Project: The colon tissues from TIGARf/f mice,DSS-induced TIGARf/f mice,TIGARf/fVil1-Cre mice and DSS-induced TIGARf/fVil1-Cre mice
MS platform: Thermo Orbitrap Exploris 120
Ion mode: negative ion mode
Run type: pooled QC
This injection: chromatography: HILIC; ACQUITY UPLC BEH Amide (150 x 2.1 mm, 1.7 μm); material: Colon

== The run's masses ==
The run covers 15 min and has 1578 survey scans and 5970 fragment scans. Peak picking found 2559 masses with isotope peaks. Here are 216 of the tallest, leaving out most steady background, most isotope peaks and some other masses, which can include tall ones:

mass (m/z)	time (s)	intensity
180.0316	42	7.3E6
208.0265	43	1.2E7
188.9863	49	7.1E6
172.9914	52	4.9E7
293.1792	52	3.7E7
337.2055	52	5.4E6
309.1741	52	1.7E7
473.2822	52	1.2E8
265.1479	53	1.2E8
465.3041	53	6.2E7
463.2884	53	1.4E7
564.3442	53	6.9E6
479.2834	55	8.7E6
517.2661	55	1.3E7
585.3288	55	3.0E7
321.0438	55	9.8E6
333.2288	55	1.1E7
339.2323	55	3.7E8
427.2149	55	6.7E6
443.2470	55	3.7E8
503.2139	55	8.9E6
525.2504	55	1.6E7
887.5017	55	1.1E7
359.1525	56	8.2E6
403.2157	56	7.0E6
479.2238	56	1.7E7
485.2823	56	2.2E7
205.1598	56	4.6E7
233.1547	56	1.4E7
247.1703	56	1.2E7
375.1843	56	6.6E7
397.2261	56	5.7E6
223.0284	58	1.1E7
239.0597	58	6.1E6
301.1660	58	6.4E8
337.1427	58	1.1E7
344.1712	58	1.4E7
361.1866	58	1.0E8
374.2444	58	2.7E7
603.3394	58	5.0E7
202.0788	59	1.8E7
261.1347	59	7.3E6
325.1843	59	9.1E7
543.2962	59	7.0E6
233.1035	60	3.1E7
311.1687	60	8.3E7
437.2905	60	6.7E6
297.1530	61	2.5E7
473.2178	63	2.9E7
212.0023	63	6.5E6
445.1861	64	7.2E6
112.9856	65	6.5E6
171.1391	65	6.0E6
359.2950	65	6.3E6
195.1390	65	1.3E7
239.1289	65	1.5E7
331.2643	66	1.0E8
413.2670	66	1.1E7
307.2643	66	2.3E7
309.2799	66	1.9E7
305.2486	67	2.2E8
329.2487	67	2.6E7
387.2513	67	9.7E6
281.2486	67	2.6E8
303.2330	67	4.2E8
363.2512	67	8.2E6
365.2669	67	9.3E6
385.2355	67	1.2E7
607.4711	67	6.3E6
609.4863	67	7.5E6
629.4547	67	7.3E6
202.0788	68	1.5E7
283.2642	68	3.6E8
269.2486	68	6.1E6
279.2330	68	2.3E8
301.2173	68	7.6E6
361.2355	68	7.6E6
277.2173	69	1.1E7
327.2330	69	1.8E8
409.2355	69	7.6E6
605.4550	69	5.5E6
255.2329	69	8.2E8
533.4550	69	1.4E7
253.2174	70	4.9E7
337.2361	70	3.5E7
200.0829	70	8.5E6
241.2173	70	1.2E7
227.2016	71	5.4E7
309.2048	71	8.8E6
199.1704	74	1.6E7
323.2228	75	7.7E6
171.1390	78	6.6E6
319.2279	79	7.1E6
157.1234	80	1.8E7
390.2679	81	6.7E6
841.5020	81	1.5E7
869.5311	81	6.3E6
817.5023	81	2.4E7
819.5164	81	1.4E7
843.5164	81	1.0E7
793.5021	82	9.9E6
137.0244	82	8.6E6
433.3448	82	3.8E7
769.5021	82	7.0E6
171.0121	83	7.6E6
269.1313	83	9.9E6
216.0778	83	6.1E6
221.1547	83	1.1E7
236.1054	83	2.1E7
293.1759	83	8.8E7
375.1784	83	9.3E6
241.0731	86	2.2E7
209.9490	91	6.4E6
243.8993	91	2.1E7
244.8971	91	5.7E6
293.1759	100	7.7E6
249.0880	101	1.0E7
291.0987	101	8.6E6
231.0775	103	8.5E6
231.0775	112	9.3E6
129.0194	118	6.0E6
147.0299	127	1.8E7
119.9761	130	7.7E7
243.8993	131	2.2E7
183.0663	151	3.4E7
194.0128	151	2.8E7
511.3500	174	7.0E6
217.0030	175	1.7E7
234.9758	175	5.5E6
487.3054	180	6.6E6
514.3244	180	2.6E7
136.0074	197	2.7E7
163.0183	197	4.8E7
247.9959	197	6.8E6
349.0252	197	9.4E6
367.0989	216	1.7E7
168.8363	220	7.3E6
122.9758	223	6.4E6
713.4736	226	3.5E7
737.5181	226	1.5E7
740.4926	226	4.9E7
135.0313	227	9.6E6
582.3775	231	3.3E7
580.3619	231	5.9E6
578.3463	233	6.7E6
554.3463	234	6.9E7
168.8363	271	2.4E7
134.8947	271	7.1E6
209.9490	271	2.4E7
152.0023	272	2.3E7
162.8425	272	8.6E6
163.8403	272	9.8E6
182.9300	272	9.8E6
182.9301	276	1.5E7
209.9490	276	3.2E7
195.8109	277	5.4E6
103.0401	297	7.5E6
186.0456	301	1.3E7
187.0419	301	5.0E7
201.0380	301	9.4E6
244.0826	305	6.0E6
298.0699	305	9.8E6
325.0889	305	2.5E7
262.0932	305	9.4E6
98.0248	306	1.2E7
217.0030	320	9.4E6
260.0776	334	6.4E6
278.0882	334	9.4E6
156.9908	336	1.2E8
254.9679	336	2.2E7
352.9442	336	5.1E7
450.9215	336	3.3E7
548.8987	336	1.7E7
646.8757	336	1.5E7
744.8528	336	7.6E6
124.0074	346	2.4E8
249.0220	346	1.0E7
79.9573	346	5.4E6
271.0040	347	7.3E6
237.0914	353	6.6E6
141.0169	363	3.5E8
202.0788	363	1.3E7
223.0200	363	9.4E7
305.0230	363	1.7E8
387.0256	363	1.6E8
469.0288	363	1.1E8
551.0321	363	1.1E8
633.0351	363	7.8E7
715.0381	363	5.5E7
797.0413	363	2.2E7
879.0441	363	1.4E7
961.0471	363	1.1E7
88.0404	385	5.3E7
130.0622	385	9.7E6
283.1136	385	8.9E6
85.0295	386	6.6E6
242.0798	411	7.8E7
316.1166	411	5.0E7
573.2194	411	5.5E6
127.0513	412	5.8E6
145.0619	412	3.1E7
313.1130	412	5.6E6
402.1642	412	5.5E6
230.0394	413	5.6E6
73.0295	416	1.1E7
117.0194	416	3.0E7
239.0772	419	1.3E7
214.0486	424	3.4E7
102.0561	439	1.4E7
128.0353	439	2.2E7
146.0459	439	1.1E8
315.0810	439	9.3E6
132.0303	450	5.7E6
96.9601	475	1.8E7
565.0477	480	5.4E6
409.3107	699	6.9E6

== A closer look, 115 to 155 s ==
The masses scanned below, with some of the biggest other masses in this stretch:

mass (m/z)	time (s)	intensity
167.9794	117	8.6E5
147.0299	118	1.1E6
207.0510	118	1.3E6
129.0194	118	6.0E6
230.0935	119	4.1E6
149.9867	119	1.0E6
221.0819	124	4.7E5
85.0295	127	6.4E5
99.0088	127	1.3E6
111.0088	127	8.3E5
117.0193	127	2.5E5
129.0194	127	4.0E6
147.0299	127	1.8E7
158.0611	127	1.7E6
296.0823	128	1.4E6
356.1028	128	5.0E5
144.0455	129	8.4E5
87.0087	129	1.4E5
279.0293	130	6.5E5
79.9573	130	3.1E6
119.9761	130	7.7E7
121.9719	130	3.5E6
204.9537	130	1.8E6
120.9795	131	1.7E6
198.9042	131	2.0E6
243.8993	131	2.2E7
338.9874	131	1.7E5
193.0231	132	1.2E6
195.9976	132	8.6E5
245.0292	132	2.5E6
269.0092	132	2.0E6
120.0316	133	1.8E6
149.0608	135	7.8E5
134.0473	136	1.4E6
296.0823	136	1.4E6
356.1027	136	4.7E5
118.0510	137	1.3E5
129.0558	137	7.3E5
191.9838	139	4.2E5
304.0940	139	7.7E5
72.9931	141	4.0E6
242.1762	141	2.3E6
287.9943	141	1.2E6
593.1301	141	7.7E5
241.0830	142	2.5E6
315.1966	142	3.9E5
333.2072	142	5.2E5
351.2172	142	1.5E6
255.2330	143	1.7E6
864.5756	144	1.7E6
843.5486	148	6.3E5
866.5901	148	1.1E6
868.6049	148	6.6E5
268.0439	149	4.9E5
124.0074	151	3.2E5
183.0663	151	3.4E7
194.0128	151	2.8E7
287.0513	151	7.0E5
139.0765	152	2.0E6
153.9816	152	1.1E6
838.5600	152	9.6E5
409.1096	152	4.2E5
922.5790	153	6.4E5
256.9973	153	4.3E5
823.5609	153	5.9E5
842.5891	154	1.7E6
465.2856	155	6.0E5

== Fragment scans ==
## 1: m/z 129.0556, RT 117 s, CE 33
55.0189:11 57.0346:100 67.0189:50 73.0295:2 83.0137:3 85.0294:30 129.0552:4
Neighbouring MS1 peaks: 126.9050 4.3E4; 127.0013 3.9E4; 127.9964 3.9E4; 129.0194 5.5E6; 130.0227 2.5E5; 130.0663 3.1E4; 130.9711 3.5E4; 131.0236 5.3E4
Composition C6H9O3-; not identified further. (p = 1.00).
Peak assignments: m/z 55.0189 C3H3O- (C3H6O2 lost); m/z 57.0346 C3H5O- (C3H4O2 lost); m/z 67.0189 C4H3O- (C2H6O2 lost); m/z 85.0294 C4H5O2- (C2H4O lost); m/z 129.0552 C6H9O3- (precursor)

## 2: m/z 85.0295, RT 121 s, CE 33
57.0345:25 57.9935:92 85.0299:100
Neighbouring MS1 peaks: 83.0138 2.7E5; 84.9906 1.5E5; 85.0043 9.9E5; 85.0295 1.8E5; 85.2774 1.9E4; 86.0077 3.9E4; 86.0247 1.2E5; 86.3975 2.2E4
C4H5O2-; most likely C4H6O2 as [M-H]-. No structure assigned. The spectrum may be mixed.

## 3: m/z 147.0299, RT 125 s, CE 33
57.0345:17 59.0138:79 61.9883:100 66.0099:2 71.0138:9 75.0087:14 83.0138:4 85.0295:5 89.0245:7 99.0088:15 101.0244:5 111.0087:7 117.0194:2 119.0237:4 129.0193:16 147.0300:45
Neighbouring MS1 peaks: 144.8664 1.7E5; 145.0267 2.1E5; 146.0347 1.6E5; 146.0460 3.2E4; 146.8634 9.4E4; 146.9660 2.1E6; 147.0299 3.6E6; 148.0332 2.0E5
Composition C5H7O5-; not identified further. (p = 1.00).
Peak assignments: m/z 57.0345 C3H5O- (C2H2O4 lost); m/z 59.0138 C2H3O2- (C3H4O3 lost); m/z 71.0138 C3H3O2- (C2H4O3 lost); m/z 75.0087 C2H3O3- (C3H4O2 lost); m/z 85.0295 C4H5O2- (CH2O3 lost); m/z 89.0245 C3H5O3- (C2H2O2 lost); m/z 99.0088 C4H3O3- (CH4O2 lost); m/z 101.0244 C4H5O3- (CH2O2 lost); m/z 111.0087 C5H3O3- (2 H2O lost); m/z 129.0193 C5H5O4- (H2O lost); m/z 147.0300 C5H7O5- (precursor)

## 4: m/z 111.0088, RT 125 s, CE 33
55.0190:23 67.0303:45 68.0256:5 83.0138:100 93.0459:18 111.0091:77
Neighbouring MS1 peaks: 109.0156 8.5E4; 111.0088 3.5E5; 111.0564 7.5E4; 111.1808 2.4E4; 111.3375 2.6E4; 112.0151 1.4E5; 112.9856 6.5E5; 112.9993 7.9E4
C5H3O3-; most likely C5H4O3 as [M-H]-. No structure assigned. (p = 0.94).
Structure candidates for C5H4O3 [M-H]-, most likely first: 3-hydroxy-2H-pyran-2-one, O=c1occcc1O, p=13%; 2-hydroxyfuran-3-carbaldehyde, O=Cc1ccoc1O, p=6%; 5-hydroxyfuran-2-carbaldehyde, O=Cc1ccc(O)o1, p=6%; 3-hydroxyfuran-2-carbaldehyde, O=Cc1occc1O, p=4%; 5-hydroxycyclopent-3-ene-1,2-dione, O=C1C=CC(O)C1=O (in silico), p=4%; other, p=67%
Peak assignments: m/z 55.0190 C3H3O- (C2O2 lost); m/z 83.0138 C4H3O2- (CO lost); m/z 111.0091 C5H3O3- (precursor)

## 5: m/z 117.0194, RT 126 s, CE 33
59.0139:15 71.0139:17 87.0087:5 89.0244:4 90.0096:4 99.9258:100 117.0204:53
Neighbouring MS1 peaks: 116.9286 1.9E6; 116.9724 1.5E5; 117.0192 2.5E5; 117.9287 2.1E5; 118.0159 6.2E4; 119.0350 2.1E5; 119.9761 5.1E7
Composition C4H5O4-; not identified further. The spectrum may be mixed.

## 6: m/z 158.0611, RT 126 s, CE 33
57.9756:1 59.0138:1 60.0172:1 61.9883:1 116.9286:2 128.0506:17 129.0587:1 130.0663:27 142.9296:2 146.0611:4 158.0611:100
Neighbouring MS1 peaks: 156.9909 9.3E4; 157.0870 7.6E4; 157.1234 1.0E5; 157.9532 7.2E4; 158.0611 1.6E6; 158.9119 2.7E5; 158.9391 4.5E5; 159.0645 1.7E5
Tentatively Indole-3-acetaldehyde, O=CCc1c[nH]c2ccccc12 or a related isomer (C10H9NO, [M-H]-). (p = 0.63).
Structure candidates for C10H9NO [M-H]-, most likely first: Indole-3-acetaldehyde, O=CCc1c[nH]c2ccccc12, p=47%; other, p=53%
Peak assignments: m/z 128.0506 C9H6N- (CH2O lost); m/z 130.0663 C9H8N- (CO lost); m/z 158.0611 C10H8NO- (precursor)

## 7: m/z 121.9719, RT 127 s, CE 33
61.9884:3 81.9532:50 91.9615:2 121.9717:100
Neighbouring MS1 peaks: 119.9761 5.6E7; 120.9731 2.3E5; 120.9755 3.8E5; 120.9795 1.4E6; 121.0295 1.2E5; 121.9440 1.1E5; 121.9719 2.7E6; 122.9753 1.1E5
Likely inorganic or metal-containing ion. (p = 0.80)

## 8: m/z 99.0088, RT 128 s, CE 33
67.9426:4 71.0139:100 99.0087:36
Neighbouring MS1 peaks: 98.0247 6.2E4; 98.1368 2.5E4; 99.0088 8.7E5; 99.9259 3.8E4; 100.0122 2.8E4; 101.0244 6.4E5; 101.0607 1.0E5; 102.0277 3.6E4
C4H3O3-; most likely C4H4O3 as [M-H]-. No structure assigned. This scan alone may not settle the call. (p = 0.78).
Structure candidates for C4H4O3 [M-H]-, most likely first: 2-(hydroxymethylidene)propanedial, O=CC(C=O)=CO, p=15%; other, p=85%
Peak assignments: m/z 71.0139 C3H3O2- (CO lost); m/z 99.0087 C4H3O3- (precursor)

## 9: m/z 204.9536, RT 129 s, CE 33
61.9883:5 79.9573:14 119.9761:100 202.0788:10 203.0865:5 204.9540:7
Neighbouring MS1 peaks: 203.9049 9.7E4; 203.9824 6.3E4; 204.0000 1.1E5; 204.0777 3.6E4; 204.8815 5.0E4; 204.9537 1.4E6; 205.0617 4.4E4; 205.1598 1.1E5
Likely inorganic or metal-containing ion. (p = 0.80)

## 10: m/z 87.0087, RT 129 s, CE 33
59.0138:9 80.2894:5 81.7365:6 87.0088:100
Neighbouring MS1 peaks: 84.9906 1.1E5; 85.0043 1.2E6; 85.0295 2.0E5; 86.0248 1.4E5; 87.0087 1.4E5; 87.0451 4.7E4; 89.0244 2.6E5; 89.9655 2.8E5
Tentative composition C3H3O3-. Another ion of the same compound would help confirm this.

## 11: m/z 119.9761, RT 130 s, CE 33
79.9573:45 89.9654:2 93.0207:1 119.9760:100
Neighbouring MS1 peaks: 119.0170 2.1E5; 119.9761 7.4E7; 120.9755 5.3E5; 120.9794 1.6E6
C2H2NO3S-; most likely C2H3NO3S as [M-H]-. No structure assigned. (p = 0.99).
Structure candidates for C2H3NO3S [M-H]-, most likely first: cyanomethanesulfonic acid, N#CCS(=O)(=O)O, p=45%; 1H-azirine-2-sulfonic acid, O=S(=O)(O)C1=CN1, p=3%; other, p=52%
Peak assignments: m/z 89.9654 CNO2S- (CH2O lost); m/z 119.9760 C2H2NO3S- (precursor)

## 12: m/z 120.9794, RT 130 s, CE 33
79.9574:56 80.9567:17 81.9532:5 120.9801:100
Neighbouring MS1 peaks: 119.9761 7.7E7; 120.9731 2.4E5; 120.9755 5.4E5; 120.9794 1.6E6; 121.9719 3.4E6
C2H2NO3S-; most likely C2H3NO3S as [M-H]-. No structure assigned. The selected precursor is its M+1 isotope peak. (p = 0.92)

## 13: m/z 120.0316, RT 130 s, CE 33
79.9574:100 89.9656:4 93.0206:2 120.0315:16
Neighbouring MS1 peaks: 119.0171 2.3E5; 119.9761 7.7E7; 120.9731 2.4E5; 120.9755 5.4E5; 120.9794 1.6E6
Tentative composition C4H2N5-. The spectrum may be mixed.

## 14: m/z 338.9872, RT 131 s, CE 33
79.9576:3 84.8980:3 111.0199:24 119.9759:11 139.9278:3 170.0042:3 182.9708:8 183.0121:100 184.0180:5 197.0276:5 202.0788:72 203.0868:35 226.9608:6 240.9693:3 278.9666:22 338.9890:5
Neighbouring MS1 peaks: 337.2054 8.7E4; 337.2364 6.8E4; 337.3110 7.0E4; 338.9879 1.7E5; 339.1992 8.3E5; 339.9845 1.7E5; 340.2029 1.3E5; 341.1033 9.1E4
Fragments with one fitting formula: 111.0199 C4H3N2O2-. The spectrum may be mixed.

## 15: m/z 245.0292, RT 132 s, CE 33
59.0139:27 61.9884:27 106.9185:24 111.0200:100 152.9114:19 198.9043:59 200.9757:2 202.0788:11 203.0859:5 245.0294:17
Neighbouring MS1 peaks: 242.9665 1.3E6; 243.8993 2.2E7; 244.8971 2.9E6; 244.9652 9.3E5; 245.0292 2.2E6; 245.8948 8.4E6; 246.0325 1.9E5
Fragments with one fitting formula: 111.0200 C4H3N2O2-, 59.0139 C2H3O2-. The spectrum may be mixed.

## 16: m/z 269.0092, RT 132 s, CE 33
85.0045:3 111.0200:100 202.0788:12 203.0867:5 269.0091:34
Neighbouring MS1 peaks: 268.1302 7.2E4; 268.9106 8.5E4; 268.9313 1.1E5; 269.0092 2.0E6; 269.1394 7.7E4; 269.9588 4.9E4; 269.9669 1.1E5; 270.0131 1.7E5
Fragments with one fitting formula: 111.0200 C4H3N2O2-. Ranked ion formulas (unconfirmed): C6H11N2O6P2-, score 0.28.

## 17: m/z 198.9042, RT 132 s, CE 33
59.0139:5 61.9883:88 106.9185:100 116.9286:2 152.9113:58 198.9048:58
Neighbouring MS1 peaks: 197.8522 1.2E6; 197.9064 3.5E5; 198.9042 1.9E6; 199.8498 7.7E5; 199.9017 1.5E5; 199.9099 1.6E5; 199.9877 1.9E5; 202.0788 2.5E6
Likely inorganic or metal-containing ion. (p = 0.80)

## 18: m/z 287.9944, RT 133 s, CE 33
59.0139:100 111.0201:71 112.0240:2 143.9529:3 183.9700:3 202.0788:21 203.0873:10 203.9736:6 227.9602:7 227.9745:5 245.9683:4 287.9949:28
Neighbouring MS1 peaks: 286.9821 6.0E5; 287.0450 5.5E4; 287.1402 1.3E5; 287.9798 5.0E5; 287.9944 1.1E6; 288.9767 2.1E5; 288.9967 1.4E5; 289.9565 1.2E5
Ranked ion formulas (unconfirmed): C8H8N3O5P2-, score 0.60. Top candidate: [M-H]- of C8H9N3O5P2. If C8H8N3O5P2-: assigned ions: 203.9736 C4H4N3O3P2-, 111.0201 C4H3N2O2-, 59.0139 C2H3O2-.

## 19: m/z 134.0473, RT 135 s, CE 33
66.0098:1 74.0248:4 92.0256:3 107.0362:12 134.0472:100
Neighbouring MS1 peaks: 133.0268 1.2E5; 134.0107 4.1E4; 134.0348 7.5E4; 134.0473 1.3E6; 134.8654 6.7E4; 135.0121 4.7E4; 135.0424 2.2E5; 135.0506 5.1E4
Composition C5H4N5-; not identified further. (p = 1.00).
Peak assignments: m/z 92.0256 C4H2N3- (CH2N2 lost); m/z 107.0362 C4H3N4- (HCN lost); m/z 134.0472 C5H4N5- (precursor)

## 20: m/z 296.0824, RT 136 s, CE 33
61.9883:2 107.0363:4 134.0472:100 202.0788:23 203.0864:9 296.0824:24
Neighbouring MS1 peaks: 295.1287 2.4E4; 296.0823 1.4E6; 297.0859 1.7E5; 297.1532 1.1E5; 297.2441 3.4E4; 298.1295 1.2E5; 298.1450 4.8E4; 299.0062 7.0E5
[M-H]- of C11H15N5O3S; probably 5'-methylthioadenosine, CSCC1OC(n2cnc3c(N)ncnc32)C(O)C1O or a near isomer. (p = 0.79).
Structure candidates for C11H15N5O3S [M-H]-, most likely first: 5'-methylthioadenosine, CSCC1OC(n2cnc3c(N)ncnc32)C(O)C1O, p=38%; other, p=62%
Peak assignments: m/z 134.0472 C5H4N5- (C6H10O3S lost); m/z 296.0824 C11H14N5O3S- (precursor)

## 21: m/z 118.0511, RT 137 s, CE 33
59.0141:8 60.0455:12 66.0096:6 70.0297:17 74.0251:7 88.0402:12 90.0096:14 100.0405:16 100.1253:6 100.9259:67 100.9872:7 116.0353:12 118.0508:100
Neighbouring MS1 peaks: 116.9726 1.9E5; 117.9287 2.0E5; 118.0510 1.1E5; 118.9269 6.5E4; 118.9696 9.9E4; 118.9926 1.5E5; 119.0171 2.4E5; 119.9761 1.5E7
C4H8NO3-; most likely C4H9NO3 as [M-H]-. No structure assigned. The spectrum may be mixed.

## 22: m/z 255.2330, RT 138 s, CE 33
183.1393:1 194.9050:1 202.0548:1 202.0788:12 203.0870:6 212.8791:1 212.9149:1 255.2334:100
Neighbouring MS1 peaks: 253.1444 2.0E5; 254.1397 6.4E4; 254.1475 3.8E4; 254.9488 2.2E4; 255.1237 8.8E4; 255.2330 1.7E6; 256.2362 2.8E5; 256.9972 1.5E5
C16H31O2-; most likely C16H32O2 as [M-H]-. No structure assigned.

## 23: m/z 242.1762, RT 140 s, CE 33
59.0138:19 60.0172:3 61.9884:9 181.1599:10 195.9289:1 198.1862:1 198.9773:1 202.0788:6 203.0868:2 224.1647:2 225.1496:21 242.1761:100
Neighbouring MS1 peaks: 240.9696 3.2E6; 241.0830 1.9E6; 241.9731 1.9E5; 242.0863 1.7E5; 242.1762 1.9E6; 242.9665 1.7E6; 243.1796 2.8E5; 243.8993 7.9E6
Composition C13H24NO3-; not identified further. (p = 0.95).
Peak assignments: m/z 59.0138 C2H3O2- (C11H21NO lost); m/z 181.1599 C12H21O- (CH3NO2 lost); m/z 224.1647 C13H22NO2- (H2O lost); m/z 225.1496 C13H21O3- (NH3 lost); m/z 242.1761 C13H24NO3- (precursor)

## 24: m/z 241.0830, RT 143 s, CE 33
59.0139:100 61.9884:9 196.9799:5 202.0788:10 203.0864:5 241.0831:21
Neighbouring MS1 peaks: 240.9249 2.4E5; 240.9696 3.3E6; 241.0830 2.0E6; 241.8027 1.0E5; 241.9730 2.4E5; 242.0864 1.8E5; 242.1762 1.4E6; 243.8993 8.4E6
C10H13N2O5-; most likely C10H14N2O5 as [M-H]-. No structure assigned. (p = 0.99).
Structure candidates for C10H14N2O5 [M-H]-, most likely first: Thymidine, Cc1cn(C2CC(O)C(CO)O2)c(=O)[nH]c1=O, p=34%; CC(=O)OCCOCn1c(=O)[nH]cc(C)c1=O, p=7%; CC(=O)OCC(CO)n1cc(C)c(=O)[nH]c1=O, p=3%; other, p=56%
Peak assignments: m/z 59.0139 C2H3O2- (C8H10N2O3 lost); m/z 241.0831 C10H13N2O5- (precursor)

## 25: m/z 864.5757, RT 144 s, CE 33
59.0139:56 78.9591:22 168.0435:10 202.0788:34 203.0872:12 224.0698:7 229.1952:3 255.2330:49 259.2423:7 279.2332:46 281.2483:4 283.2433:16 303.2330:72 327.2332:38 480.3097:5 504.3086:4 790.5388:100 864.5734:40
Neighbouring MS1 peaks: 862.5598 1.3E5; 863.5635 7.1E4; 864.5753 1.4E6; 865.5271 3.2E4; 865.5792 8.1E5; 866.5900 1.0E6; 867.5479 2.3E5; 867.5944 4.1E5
Lipid: PC 38:6 (C46H80NO8P, [M+CH3COO]-). Only the total of carbons and double bonds is known.
Peak assignments: m/z 59.0139 C2H3O2-; m/z 78.9591 O3P-; m/z 168.0435 C4H11NO4P-; m/z 224.0698 C7H15NO5P-; m/z 255.2330 C16H31O2-; m/z 259.2423 C19H31-; m/z 279.2332 C18H31O2-; m/z 283.2433 C21H31-; m/z 303.2330 C20H31O2-; m/z 327.2332 C22H31O2-; m/z 480.3097 C23H47NO7P-; m/z 790.5388 C45H77NO8P- (C3H6O2 lost); m/z 864.5734 C48H83NO10P- (precursor)

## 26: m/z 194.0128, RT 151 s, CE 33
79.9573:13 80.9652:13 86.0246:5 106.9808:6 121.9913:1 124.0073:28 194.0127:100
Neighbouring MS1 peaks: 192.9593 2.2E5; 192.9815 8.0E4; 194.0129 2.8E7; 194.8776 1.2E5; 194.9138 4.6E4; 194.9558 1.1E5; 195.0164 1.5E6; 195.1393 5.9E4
C5H8NO5S-; most likely C5H9NO5S as [M-H]-. No structure assigned. (p = 0.93). Likely class: Organic sulfonic acids and derivatives.
Structure candidates for C5H9NO5S [M-H]-, most likely first: 2-(2-oxopropanoylamino)ethanesulfonic acid, CC(=O)C(=O)NCCS(=O)(=O)O (in silico), p=22%; other, p=78%
Peak assignments: m/z 80.9652 HO3S- (C5H7NO2 lost); m/z 86.0246 C3H4NO2- (C2H4O3S lost); m/z 106.9808 C2H3O3S- (C3H5NO2 lost); m/z 121.9913 C2H4NO3S- (C3H4O2 lost); m/z 124.0073 C2H6NO3S- (C3H2O2 lost); m/z 194.0127 C5H8NO5S- (precursor)

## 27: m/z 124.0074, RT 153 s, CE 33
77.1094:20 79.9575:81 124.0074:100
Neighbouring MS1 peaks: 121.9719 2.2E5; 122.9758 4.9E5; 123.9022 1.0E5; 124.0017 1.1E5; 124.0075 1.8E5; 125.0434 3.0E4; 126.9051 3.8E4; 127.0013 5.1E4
Appears at about the same time as scan 26, which has this ion among its fragments, so it may be a piece broken off in the ion source. From this scan alone: C2H6NO3S-; most likely C2H7NO3S as [M-H]-. No structure assigned. (p = 0.93).
Structure candidates for C2H7NO3S [M-H]-, most likely first: Taurine, NCCS(=O)(=O)O, p=30%; other, p=70%

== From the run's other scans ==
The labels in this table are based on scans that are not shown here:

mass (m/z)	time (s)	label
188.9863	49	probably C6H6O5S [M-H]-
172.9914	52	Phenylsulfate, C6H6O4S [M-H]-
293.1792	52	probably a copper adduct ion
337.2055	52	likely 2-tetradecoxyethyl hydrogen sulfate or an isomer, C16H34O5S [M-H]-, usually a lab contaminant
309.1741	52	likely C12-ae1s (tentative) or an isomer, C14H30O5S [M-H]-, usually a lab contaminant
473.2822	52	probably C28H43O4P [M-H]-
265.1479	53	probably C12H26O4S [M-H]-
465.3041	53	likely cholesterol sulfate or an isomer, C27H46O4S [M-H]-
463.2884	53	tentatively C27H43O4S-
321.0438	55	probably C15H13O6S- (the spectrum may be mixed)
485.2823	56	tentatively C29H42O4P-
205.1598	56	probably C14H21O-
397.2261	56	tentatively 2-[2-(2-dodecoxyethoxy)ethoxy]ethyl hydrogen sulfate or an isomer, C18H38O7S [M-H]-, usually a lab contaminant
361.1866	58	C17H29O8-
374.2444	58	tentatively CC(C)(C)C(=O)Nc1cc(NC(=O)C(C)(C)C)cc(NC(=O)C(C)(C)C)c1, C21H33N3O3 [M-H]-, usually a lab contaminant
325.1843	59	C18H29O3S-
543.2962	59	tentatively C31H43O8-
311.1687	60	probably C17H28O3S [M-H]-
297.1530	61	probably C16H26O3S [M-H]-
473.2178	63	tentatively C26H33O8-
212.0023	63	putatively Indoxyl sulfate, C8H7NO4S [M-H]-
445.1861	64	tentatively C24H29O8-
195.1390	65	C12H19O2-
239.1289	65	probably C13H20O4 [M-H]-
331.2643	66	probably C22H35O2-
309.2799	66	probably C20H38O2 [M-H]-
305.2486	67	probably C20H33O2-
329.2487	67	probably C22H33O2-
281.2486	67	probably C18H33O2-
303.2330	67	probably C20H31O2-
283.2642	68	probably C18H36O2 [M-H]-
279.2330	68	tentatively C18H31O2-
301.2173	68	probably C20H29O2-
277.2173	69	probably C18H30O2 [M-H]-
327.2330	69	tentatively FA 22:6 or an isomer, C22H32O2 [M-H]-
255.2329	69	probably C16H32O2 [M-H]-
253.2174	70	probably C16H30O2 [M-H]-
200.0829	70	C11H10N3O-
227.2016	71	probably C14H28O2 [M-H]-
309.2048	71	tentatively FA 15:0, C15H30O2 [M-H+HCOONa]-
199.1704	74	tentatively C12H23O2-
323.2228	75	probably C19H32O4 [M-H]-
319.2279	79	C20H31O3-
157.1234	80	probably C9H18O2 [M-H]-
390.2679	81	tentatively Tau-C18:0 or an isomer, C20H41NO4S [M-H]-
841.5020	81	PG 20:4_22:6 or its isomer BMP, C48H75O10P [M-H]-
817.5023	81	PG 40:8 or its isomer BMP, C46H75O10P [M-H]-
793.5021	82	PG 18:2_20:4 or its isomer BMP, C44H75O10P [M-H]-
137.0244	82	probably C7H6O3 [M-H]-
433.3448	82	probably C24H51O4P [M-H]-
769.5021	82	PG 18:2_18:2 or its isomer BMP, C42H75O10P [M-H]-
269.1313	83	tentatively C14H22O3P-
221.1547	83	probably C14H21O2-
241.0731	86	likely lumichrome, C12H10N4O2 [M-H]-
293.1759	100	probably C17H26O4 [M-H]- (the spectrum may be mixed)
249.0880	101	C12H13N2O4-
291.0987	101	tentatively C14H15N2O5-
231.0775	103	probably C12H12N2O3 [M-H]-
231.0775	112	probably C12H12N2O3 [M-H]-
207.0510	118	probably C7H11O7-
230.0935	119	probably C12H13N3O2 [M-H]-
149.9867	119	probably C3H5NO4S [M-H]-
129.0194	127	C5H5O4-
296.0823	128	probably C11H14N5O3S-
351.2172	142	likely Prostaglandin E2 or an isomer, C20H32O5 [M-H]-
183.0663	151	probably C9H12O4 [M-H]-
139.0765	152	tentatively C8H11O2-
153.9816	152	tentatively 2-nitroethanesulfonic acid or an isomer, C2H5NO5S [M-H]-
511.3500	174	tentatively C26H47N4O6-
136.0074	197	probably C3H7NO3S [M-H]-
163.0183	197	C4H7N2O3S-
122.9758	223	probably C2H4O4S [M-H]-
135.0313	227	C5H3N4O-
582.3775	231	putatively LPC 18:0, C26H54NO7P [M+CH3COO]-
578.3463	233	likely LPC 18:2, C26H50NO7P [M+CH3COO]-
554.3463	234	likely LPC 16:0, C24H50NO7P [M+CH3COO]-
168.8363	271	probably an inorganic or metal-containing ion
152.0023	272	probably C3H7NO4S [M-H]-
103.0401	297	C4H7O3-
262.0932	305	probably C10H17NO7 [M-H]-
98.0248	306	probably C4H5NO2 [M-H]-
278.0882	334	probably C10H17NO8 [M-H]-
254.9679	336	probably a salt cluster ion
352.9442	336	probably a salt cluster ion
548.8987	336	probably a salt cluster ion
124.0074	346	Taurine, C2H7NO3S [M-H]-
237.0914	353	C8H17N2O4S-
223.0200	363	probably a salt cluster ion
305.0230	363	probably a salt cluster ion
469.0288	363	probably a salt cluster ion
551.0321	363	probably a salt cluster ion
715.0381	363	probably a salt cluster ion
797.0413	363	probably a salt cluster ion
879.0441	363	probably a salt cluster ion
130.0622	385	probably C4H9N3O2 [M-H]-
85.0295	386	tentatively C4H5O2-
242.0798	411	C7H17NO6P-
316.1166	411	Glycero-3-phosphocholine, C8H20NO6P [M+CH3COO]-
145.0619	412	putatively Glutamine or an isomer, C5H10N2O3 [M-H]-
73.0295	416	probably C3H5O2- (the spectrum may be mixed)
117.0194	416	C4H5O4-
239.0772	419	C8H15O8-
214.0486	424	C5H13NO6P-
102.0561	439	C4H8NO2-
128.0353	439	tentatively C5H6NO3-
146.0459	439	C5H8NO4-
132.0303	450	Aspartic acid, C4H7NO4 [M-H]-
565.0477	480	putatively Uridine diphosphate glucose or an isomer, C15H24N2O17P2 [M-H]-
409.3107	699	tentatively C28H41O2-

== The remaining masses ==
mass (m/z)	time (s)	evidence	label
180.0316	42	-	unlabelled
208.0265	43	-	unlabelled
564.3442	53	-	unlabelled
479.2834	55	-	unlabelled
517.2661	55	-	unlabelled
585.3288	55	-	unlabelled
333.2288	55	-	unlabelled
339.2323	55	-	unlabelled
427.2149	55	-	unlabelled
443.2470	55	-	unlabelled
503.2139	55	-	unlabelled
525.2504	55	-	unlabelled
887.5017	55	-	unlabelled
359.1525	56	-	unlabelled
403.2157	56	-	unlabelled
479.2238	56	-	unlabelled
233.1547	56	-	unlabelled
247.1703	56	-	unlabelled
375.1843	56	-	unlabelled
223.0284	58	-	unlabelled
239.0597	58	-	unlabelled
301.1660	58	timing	probably [M-H]- of the molecule that gives 361.1866 (C15H26O6)
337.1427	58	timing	probably [M+Cl]- of the molecule that gives 361.1866 (C15H26O6)
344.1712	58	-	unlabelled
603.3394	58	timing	probably [2M-H]- of the molecule that gives 361.1866 (C15H26O6)
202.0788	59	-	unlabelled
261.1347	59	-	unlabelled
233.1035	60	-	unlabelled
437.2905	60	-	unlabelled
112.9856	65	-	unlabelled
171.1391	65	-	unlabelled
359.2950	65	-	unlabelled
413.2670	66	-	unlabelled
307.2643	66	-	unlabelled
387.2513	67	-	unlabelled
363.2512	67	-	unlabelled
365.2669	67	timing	probably [M-H+CH3COONa]- of the molecule that gives 283.2642 (C18H36O2)
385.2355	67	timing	probably [M-H+CH3COONa]- of the molecule that gives 303.2330 (C20H32O2)
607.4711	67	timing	probably [2M-H]- of the molecule that gives 303.2330 (C20H32O2)
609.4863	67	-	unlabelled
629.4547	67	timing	probably [2M+Na-2H]- of the molecule that gives 303.2330 (C20H32O2)
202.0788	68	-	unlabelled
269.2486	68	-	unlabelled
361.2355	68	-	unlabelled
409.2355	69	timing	probably [M-H+CH3COONa]- of the molecule that gives 327.2330 (tentatively FA 22:6 or an isomer)
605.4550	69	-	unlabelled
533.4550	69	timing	probably [2M+Na-2H]- of the molecule that gives 255.2329 (C16H32O2)
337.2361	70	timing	probably [M-H+CH3COONa]- of the molecule that gives 255.2329 (C16H32O2)
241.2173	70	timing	probably [M-H]- of the molecule that gives 309.2048 (tentatively FA 15:0)
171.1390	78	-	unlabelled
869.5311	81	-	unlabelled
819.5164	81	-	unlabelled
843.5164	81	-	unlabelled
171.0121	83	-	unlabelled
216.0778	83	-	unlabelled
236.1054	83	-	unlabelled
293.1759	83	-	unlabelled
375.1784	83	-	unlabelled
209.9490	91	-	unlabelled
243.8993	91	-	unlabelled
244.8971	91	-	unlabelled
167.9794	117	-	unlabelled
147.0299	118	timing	probably [M-H]- of the molecule that gives 207.0510 (C5H8O5)
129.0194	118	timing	probably [M-H-H2O]- of the molecule that gives 207.0510 (C5H8O5)
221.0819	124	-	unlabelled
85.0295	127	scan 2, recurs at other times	probably C4H6O2 [M-H]- (the spectrum may be mixed) (perhaps background, or a peak's tail)
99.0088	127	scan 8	probably C4H4O3 [M-H]-
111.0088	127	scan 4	probably C5H4O3 [M-H]-
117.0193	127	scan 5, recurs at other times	probably C4H5O4- (the spectrum may be mixed) (perhaps background, or a peak's tail)
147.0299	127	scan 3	C5H7O5-
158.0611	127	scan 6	tentatively Indole-3-acetaldehyde or an isomer, C10H9NO [M-H]-
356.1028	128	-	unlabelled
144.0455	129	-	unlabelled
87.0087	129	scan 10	tentatively C3H3O3-
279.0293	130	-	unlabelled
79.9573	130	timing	probably an in-source fragment of the molecule that gives 119.9761 (C2H3NO3S)
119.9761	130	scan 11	probably C2H3NO3S [M-H]-
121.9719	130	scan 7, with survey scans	probably an isotope peak of 119.9761
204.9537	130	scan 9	probably an inorganic or metal-containing ion
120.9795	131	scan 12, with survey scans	probably an isotope peak of 119.9761
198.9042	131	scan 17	probably an inorganic or metal-containing ion
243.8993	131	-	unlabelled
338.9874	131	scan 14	unlabelled
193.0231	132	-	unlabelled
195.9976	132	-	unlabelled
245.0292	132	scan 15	unlabelled
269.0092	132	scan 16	unlabelled
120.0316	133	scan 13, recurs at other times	tentatively C4H2N5- (the spectrum may be mixed) (perhaps background, or a peak's tail)
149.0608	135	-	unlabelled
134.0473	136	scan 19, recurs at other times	C5H4N5- (perhaps background, or a peak's tail)
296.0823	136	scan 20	likely 5'-methylthioadenosine or an isomer, C11H15N5O3S [M-H]-
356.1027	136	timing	probably [M+CH3COO]- of the molecule that gives 296.0823 (likely 5'-methylthioadenosine or an isomer)
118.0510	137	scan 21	probably C4H9NO3 [M-H]- (the spectrum may be mixed)
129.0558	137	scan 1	C6H9O3-
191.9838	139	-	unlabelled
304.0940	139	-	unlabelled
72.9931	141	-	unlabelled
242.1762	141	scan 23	C13H24NO3-
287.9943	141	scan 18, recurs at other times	unlabelled (perhaps background, or a peak's tail)
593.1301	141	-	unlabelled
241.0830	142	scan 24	probably C10H14N2O5 [M-H]-
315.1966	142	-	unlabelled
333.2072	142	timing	probably [M-H-H2O]- of the molecule that gives 351.2172 (likely Prostaglandin E2 or an isomer)
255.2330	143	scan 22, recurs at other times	probably C16H32O2 [M-H]- (perhaps background, or a peak's tail)
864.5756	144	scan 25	PC 38:6, C46H80NO8P [M+CH3COO]-
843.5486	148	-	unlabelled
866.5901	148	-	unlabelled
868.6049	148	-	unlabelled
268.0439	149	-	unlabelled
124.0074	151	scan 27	probably C2H7NO3S [M-H]-
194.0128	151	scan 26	probably C5H9NO5S [M-H]-
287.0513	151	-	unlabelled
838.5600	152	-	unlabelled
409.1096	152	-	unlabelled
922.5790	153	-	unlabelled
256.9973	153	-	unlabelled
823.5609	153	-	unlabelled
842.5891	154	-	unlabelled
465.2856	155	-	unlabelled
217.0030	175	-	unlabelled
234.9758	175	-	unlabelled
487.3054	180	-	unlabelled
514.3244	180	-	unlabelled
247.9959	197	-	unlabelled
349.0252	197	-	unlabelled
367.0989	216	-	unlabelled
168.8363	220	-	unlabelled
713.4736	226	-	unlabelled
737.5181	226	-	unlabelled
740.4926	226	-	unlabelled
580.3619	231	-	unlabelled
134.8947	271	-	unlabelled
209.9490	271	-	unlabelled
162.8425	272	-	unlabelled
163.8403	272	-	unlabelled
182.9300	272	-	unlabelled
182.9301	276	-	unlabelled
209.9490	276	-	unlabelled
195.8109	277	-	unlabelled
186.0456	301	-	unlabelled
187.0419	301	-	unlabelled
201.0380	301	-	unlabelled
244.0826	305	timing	probably [M-H-H2O]- of the molecule that gives 262.0932 (C10H17NO7)
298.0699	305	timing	probably [M+Cl]- of the molecule that gives 262.0932 (C10H17NO7)
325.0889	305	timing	probably [M+NO3]- of the molecule that gives 262.0932 (C10H17NO7)
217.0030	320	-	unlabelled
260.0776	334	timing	probably [M-H-H2O]- of the molecule that gives 278.0882 (C10H17NO8)
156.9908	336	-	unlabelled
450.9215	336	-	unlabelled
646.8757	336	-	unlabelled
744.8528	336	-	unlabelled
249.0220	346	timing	probably [2M-H]- of the molecule that gives 124.0074 (Taurine)
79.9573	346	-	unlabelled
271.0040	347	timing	probably [2M+Na-2H]- of the molecule that gives 124.0074 (Taurine)
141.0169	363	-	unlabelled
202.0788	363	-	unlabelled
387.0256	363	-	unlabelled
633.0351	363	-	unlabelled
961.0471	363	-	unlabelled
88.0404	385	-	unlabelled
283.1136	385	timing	probably [2M+Na-2H]- of the molecule that gives 130.0622 (C4H9N3O2)
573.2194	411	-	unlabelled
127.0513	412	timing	probably [M-H-H2O]- of the molecule that gives 145.0619 (putatively Glutamine or an isomer)
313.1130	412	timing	probably [2M+Na-2H]- of the molecule that gives 145.0619 (putatively Glutamine or an isomer)
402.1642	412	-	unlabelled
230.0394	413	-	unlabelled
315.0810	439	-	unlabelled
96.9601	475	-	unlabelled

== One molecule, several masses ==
- At 58 s, 4 masses probably come from one molecule, C15H26O6: 361.1866 [M+CH3COO]-, 301.1660 [M-H]-, 337.1427 [M+Cl]- and 603.3394 [2M-H]-.
- At 67 s, 4 masses probably come from one molecule, C20H32O2: 303.2330 [M-H]-, 385.2355 [M-H+CH3COONa]-, 607.4711 [2M-H]- and 629.4547 [2M+Na-2H]-.
- At 68 s, 2 masses probably come from one molecule, C18H36O2: 283.2642 [M-H]- and 365.2669 [M-H+CH3COONa]-.
- At 69 s, 2 masses probably come from one molecule, tentatively FA 22:6 or an isomer (C22H32O2): 327.2330 [M-H]- and 409.2355 [M-H+CH3COONa]-.
- At 69 s, 3 masses probably come from one molecule, C16H32O2: 255.2329 [M-H]-, 337.2361 [M-H+CH3COONa]- and 533.4550 [2M+Na-2H]-.
- At 71 s, 2 masses probably come from one molecule, tentatively FA 15:0 (C15H30O2): 309.2048 [M-H+HCOONa]- and 241.2173 [M-H]-.
- At 118 s, 3 masses probably come from one molecule, C5H8O5: 207.0510 [M+CH3COO]-, 147.0299 [M-H]- and 129.0194 [M-H-H2O]-.
- At 130 s, 2 masses probably come from one molecule, C2H3NO3S: 119.9761 [M-H]- and 79.9573 fragment.
- At 136 s, 2 masses probably come from one molecule, likely 5'-methylthioadenosine or an isomer (C11H15N5O3S): 296.0823 [M-H]- and 356.1027 [M+CH3COO]-.
- At 142 s, 2 masses probably come from one molecule, likely Prostaglandin E2 or an isomer (C20H32O5): 351.2172 [M-H]- and 333.2072 [M-H-H2O]-.
- At 305 s, 4 masses probably come from one molecule, C10H17NO7: 262.0932 [M-H]-, 298.0699 [M+Cl]-, 325.0889 [M+NO3]- and 244.0826 [M-H-H2O]-.
- At 334 s, 2 masses probably come from one molecule, C10H17NO8: 278.0882 [M-H]- and 260.0776 [M-H-H2O]-.
- At 346 s, 3 masses probably come from one molecule, Taurine (C2H7NO3S): 124.0074 [M-H]-, 249.0220 [2M-H]- and 271.0040 [2M+Na-2H]-.
- At 385 s, 2 masses probably come from one molecule, C4H9N3O2: 130.0622 [M-H]- and 283.1136 [2M+Na-2H]-.
- At 412 s, 3 masses probably come from one molecule, putatively Glutamine or an isomer (C5H10N2O3): 145.0619 [M-H]-, 127.0513 [M-H-H2O]- and 313.1130 [2M+Na-2H]-.